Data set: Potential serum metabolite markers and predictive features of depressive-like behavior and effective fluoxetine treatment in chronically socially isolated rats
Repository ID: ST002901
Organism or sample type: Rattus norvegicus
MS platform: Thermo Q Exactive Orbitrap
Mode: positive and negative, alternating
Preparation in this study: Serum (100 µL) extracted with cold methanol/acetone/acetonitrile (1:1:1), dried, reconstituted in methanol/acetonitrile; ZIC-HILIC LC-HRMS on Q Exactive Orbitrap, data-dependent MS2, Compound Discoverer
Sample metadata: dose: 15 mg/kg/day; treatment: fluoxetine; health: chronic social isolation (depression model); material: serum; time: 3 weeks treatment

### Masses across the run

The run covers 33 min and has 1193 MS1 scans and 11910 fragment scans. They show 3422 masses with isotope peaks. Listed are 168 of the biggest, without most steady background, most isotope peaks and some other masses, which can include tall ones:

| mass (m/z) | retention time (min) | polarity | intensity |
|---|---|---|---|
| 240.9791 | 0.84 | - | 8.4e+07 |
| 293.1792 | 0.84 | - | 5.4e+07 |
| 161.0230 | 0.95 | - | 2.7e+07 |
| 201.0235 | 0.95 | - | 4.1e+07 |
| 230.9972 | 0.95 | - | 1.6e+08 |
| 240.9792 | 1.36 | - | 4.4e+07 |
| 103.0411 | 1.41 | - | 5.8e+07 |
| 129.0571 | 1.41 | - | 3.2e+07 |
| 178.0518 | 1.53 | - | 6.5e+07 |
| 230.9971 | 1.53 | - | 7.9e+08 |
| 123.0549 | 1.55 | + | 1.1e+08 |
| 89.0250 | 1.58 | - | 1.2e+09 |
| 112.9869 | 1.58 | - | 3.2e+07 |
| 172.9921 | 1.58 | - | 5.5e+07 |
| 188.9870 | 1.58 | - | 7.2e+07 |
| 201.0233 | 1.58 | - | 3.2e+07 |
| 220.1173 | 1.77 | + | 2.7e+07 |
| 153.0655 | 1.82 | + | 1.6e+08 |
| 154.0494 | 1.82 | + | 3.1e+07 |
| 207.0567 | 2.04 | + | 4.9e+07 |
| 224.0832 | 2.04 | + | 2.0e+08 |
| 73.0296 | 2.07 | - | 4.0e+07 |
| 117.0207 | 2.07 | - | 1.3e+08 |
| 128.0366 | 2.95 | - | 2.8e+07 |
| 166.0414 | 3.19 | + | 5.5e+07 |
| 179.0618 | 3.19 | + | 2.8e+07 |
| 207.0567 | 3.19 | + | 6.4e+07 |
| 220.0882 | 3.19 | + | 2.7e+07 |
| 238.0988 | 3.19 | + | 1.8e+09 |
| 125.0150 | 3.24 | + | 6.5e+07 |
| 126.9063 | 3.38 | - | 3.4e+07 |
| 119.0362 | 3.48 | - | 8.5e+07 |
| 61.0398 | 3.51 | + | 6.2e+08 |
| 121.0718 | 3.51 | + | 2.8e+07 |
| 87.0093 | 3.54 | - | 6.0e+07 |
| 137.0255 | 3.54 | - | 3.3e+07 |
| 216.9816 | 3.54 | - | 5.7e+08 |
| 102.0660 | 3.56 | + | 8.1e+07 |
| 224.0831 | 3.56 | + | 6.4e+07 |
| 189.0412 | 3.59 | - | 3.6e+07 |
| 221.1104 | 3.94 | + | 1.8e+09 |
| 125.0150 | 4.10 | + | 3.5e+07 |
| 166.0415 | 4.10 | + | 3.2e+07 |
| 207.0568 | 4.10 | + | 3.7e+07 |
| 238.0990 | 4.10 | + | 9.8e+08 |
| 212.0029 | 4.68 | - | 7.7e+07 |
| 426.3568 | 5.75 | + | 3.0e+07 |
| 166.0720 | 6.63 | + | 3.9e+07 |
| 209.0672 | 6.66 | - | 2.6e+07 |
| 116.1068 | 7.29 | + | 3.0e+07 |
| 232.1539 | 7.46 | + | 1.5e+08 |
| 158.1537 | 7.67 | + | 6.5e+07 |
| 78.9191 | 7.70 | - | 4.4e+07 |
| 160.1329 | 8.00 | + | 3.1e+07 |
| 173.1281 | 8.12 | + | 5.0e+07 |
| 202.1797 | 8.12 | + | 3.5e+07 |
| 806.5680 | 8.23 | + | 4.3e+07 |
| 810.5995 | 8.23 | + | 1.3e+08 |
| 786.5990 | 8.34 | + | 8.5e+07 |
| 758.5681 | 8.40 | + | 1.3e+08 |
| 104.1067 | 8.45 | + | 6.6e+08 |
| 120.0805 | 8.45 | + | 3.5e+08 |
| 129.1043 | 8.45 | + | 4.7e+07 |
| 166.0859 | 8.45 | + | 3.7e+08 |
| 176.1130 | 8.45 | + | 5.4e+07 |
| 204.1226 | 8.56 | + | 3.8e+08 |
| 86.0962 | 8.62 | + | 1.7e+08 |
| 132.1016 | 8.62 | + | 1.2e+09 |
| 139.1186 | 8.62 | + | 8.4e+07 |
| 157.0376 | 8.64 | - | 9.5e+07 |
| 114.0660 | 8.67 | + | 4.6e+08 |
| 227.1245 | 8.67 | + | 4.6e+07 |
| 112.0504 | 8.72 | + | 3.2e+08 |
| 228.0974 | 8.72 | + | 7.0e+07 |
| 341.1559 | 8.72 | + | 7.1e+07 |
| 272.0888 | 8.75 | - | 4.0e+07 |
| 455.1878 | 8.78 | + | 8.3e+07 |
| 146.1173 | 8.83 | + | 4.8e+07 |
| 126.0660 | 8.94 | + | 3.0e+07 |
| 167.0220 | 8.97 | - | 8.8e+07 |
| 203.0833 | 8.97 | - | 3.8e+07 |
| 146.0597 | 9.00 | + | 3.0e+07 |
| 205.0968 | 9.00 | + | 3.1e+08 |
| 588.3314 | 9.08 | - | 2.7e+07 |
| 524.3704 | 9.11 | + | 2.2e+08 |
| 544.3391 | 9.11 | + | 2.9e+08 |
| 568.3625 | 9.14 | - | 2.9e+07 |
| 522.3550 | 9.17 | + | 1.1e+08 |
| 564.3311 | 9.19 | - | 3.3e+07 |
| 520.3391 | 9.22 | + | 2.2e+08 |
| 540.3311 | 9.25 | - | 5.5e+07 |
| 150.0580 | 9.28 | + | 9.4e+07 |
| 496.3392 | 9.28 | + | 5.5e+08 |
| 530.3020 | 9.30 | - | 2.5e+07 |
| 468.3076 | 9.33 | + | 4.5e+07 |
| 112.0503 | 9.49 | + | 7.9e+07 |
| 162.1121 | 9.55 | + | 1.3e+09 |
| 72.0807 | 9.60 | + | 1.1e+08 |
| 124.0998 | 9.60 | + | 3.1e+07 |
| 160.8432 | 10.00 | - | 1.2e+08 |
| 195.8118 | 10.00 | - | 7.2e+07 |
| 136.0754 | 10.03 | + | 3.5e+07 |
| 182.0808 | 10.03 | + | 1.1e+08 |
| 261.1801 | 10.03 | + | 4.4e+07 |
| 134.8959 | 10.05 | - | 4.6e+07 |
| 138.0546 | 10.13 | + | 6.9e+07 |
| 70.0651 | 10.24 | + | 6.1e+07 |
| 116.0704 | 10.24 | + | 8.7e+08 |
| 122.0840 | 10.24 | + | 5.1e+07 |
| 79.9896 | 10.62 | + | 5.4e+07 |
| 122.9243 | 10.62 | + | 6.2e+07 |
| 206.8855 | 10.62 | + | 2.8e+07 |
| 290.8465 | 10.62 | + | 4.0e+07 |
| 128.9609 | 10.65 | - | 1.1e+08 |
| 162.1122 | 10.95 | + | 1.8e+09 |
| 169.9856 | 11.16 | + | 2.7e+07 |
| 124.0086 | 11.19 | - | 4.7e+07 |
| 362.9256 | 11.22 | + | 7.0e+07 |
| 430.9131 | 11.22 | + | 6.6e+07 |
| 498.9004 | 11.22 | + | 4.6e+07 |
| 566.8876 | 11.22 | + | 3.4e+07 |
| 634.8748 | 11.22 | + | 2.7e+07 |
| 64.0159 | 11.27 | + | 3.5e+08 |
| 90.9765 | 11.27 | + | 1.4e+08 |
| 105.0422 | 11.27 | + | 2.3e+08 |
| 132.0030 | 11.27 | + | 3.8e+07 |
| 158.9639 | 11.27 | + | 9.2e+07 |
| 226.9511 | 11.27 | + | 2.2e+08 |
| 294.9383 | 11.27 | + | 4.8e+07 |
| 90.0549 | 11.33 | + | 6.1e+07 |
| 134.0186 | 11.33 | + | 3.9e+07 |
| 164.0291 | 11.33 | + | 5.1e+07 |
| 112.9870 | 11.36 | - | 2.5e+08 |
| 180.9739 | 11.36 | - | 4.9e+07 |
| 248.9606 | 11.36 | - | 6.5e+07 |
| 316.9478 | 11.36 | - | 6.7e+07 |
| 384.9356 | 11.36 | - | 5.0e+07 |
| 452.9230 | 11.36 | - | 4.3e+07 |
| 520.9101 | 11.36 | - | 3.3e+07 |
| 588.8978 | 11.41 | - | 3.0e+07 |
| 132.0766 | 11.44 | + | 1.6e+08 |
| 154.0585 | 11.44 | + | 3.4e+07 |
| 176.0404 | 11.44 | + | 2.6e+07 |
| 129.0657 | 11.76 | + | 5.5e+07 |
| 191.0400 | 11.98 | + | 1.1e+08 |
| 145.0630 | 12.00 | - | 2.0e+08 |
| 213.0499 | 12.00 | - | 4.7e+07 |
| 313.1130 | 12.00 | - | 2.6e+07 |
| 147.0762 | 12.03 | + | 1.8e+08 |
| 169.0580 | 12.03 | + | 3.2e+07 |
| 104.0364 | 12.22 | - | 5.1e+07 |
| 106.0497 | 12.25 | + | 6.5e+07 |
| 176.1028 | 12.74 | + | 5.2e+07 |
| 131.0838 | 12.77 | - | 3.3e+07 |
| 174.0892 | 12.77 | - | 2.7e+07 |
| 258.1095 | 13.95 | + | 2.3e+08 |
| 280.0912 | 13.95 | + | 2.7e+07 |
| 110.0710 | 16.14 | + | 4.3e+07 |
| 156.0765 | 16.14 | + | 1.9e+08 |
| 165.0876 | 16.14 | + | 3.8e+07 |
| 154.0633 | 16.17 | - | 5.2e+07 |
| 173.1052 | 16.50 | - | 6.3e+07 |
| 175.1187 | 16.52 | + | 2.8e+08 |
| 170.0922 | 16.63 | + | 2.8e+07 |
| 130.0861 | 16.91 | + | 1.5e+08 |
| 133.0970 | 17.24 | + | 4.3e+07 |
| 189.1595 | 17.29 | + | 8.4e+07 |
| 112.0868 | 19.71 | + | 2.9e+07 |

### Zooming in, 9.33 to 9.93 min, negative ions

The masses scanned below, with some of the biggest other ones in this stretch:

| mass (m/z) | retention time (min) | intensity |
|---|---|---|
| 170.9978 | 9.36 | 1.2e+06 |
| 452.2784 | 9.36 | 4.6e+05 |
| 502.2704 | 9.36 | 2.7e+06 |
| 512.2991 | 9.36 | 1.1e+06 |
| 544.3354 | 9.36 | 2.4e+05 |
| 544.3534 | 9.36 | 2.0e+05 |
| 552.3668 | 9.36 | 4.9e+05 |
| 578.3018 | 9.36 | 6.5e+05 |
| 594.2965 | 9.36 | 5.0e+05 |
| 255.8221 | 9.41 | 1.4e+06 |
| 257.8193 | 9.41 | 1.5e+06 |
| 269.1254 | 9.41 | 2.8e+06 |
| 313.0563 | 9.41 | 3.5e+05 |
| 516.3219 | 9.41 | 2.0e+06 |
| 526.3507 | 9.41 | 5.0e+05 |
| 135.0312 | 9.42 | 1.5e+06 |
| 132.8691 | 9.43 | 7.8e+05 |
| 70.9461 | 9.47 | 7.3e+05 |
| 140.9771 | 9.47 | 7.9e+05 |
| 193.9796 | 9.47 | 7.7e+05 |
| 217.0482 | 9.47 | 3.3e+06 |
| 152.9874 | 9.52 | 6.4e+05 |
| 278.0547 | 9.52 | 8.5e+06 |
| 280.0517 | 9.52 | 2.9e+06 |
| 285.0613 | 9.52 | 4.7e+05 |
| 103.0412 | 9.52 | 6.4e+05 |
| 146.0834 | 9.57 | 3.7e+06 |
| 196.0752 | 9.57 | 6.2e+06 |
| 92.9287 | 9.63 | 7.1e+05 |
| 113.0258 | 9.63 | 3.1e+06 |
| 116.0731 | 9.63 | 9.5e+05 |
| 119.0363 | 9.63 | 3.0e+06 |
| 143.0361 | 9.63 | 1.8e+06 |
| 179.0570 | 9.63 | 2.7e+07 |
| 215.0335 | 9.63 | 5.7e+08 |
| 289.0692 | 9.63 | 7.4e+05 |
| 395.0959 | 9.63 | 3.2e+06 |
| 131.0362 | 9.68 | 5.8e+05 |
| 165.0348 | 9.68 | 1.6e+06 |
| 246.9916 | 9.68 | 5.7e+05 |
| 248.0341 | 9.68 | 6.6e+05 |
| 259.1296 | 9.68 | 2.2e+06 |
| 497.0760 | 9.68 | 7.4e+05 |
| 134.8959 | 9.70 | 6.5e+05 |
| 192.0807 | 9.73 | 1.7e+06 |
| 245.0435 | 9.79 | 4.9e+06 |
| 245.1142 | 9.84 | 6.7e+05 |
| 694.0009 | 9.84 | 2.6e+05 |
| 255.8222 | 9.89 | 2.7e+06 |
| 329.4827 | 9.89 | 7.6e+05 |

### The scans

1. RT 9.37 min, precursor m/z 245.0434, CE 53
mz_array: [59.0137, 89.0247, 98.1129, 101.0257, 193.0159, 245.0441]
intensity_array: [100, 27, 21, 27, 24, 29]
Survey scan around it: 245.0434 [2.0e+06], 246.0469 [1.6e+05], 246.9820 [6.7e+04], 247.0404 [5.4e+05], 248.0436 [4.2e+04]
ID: Formula candidates: C6H14O8P-, score 0.08.

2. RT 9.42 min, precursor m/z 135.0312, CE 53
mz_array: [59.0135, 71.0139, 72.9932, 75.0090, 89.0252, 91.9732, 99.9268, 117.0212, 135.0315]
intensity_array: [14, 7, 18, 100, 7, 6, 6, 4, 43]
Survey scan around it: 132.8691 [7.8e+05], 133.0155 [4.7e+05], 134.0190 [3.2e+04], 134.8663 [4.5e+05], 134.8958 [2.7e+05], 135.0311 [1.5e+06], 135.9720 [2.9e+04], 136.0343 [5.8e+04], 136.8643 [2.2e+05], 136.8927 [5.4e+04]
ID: No annotation.

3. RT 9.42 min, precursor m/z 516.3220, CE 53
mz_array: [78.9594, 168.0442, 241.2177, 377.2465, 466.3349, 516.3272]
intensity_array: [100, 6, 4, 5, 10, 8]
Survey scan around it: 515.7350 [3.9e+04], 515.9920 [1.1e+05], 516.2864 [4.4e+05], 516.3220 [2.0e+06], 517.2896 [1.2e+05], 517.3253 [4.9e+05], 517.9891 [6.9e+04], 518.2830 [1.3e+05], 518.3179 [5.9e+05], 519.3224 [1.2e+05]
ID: Formula candidates: C23H52NO7P2-, score 0.39; C24H52ClNO6P-, score 0.19.

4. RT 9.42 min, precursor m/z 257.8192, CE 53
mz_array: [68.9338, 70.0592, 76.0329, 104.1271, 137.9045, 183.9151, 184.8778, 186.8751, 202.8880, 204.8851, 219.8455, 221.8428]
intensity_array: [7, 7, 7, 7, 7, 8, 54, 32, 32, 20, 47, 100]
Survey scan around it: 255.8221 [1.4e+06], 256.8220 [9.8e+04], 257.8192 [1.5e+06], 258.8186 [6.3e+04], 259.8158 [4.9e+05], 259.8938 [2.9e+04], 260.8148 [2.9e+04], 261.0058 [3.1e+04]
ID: Likely inorganic or metal-containing ion.

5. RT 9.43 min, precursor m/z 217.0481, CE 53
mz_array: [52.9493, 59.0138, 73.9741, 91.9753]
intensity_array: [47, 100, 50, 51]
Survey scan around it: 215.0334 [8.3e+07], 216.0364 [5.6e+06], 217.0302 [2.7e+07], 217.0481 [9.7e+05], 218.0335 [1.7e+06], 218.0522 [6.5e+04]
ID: Tentative composition C6H14ClO6-. This scan alone may not settle the call. The spectrum may be mixed.

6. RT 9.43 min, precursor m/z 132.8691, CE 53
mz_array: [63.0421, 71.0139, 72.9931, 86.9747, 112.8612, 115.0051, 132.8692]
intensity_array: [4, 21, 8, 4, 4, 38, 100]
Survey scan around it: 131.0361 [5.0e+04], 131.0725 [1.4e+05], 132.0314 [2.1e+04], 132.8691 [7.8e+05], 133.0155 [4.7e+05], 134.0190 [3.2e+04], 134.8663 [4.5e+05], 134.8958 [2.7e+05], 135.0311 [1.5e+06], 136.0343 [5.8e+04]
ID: Not annotated.

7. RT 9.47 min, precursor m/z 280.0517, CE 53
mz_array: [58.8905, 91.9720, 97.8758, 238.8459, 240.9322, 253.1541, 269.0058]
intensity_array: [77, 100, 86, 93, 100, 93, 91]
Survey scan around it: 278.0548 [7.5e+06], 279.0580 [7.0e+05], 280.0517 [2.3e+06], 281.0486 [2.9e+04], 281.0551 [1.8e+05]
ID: Likely inorganic or metal-containing ion.

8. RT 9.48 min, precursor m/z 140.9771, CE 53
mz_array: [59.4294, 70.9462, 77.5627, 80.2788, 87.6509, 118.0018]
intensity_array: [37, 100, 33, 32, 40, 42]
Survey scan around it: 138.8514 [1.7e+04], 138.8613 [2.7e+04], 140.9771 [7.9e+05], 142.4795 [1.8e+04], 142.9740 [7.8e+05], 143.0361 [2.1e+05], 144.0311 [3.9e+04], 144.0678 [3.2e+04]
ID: Likely inorganic or metal-containing ion. This scan alone may not settle the call.

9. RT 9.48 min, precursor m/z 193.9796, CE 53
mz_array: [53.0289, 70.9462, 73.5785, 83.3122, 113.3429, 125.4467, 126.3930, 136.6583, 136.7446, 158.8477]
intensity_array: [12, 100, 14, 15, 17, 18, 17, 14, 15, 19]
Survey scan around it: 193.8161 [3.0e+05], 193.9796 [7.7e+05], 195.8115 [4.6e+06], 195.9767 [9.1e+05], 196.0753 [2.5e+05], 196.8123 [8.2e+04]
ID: Likely inorganic or metal-containing ion. This scan alone may not settle the call.

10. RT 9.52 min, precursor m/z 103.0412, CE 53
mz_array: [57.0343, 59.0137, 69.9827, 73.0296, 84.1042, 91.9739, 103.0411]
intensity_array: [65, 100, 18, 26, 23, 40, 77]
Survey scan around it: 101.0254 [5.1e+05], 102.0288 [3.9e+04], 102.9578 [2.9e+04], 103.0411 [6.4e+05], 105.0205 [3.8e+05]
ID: Not annotated.

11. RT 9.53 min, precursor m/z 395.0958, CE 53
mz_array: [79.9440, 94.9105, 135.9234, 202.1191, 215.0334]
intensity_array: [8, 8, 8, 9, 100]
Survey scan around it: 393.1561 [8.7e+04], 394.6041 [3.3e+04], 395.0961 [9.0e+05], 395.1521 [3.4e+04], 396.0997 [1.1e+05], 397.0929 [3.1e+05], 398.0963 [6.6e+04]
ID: Formula candidates: C12H24ClO12-, score 0.19. Precursor loses C6H12O6 to 215.0334.

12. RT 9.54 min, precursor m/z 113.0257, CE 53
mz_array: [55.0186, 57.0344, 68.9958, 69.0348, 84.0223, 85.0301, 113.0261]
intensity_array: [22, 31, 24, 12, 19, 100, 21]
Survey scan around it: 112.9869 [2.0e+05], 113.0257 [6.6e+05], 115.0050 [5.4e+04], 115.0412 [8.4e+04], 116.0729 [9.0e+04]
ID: Unknown.

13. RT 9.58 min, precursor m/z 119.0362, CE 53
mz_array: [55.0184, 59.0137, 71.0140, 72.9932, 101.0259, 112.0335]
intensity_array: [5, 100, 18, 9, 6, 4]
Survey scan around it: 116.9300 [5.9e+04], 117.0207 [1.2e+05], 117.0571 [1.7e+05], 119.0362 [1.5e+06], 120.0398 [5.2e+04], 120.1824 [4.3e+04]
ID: Tentative composition C5H3N4-. Another ion of the same compound would help confirm this. Some main peaks are unassigned, so the spectrum may be mixed.

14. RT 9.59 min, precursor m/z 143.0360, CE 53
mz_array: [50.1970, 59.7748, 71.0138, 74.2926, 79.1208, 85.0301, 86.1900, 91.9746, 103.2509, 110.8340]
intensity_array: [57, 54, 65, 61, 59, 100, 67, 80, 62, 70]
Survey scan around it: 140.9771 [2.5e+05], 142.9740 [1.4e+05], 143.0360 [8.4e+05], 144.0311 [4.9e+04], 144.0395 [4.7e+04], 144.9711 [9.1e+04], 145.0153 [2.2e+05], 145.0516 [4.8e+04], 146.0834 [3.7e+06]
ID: Tentative composition C6H7O4-. Some main peaks are unassigned, so the spectrum may be mixed.

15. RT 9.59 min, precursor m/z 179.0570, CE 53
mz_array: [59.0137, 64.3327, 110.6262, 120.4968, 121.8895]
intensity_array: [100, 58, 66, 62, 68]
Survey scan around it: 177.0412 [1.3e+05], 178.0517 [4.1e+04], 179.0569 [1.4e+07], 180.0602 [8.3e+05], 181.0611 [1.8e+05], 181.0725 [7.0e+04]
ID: Tentative composition C7H7N4O2-. This scan alone may not settle the call. Some main peaks are unassigned, so the spectrum may be mixed.

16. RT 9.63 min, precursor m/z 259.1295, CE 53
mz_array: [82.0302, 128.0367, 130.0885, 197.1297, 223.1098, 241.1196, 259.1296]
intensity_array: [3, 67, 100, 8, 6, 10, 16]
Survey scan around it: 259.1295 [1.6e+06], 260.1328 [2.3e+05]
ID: Composition C11H19N2O5-; not identified further. Class: Carboxylic acids and derivatives.
Fragment ions: 128.0367 C5H6NO3-; 130.0885 C6H12NO2-; 197.1297 C10H17N2O2- (loss of CH2O3); 223.1098 C11H15N2O3- (loss of 2 H2O); 241.1196 C11H17N2O4- (loss of H2O); 259.1296 precursor

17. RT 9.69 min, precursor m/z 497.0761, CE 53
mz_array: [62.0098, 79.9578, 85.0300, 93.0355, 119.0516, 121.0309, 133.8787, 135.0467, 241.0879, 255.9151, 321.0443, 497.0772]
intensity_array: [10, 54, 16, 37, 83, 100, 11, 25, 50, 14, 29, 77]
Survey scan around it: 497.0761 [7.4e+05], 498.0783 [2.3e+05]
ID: Formula candidates: C28H15F2N2O3S-, score 0.39.

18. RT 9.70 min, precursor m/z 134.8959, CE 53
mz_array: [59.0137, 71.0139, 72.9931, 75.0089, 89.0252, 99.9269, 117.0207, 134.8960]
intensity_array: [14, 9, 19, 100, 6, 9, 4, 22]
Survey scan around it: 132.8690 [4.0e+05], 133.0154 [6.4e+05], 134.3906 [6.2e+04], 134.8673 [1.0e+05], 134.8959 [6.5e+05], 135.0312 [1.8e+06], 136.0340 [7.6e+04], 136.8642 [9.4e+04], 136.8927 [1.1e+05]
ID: Likely inorganic or metal-containing ion. This scan alone may not settle the call. The spectrum may be mixed.

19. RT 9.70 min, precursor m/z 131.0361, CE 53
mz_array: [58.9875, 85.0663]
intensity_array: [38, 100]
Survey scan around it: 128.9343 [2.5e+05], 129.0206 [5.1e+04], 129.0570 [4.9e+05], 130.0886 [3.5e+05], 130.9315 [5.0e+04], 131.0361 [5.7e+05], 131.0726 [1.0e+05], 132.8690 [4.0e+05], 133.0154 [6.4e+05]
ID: Tentative composition C6H3N4-. Another ion of the same compound would help confirm this. Some main peaks are unassigned, so the spectrum may be mixed.

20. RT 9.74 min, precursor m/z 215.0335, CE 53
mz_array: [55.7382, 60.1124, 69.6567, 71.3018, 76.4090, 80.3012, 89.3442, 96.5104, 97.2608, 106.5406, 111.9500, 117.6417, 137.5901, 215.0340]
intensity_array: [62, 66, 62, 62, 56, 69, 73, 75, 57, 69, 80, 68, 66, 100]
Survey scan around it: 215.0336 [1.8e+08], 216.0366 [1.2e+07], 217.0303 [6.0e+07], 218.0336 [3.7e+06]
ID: Tentative composition C7H8ClN4O2-. Another ion of the same compound would help confirm this. Some main peaks are unassigned, so the spectrum may be mixed.

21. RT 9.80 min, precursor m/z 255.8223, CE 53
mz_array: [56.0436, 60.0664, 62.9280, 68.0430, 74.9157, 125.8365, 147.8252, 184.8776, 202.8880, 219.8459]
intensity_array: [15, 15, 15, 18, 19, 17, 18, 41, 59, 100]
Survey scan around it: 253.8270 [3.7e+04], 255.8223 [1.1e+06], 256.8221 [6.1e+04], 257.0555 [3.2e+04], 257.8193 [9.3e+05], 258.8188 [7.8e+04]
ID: Likely inorganic or metal-containing ion.

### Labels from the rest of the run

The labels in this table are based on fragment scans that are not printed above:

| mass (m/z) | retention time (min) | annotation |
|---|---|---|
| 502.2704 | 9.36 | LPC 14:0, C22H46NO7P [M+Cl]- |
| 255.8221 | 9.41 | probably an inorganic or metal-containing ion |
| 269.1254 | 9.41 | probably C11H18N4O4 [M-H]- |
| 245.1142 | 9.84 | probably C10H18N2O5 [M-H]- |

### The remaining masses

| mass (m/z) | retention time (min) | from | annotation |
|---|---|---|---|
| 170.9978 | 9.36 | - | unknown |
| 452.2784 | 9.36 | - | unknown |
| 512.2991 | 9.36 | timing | probably [M+HCOO]- of the molecule that gives 502.2704 (LPC 14:0) |
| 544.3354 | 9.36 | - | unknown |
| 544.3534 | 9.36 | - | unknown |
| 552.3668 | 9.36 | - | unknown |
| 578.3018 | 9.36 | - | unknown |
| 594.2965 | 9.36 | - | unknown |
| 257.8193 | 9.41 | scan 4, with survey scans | probably an isotope peak of 255.8221 |
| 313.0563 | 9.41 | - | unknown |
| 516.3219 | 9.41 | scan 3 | unknown |
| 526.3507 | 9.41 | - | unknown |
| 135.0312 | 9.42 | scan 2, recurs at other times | unknown (perhaps background, or a peak's tail) |
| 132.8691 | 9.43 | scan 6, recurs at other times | unknown (perhaps background, or a peak's tail) |
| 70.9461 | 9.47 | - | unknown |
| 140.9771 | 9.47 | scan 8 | probably an inorganic or metal-containing ion |
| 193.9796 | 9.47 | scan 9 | probably an inorganic or metal-containing ion |
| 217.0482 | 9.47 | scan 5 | tentatively C6H14ClO6- (the spectrum may be mixed) |
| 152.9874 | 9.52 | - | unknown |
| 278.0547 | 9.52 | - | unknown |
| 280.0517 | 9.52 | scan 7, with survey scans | probably an isotope peak of 278.0547 |
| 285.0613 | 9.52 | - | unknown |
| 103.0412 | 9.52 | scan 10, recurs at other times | unknown (perhaps background, or a peak's tail) |
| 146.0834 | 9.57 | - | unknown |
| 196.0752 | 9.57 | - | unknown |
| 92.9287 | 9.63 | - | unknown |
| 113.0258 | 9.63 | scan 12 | unknown |
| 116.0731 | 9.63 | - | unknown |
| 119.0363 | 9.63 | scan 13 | tentatively C5H3N4- (the spectrum may be mixed) |
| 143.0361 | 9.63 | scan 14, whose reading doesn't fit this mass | unknown |
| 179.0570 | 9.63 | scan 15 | tentatively C7H7N4O2- (the spectrum may be mixed) |
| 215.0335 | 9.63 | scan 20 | tentatively C7H8ClN4O2- (the spectrum may be mixed) |
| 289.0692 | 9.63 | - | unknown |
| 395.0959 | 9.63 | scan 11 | unknown |
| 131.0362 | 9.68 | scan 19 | tentatively C6H3N4- (the spectrum may be mixed) |
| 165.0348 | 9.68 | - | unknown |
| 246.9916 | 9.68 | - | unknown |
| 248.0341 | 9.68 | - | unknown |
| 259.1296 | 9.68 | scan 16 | C11H19N2O5- |
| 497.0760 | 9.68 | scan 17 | unknown |
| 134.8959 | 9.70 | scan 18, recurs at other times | probably an inorganic or metal-containing ion (perhaps background, or a peak's tail) |
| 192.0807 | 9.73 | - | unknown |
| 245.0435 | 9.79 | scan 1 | unknown |
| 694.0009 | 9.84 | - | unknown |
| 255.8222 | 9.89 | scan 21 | probably an inorganic or metal-containing ion |
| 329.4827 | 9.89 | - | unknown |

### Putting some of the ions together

- At 9.36 min, 2 masses probably come from one molecule, LPC 14:0 (C22H46NO7P): 502.2704 [M+Cl]- and 512.2991 [M+HCOO]-.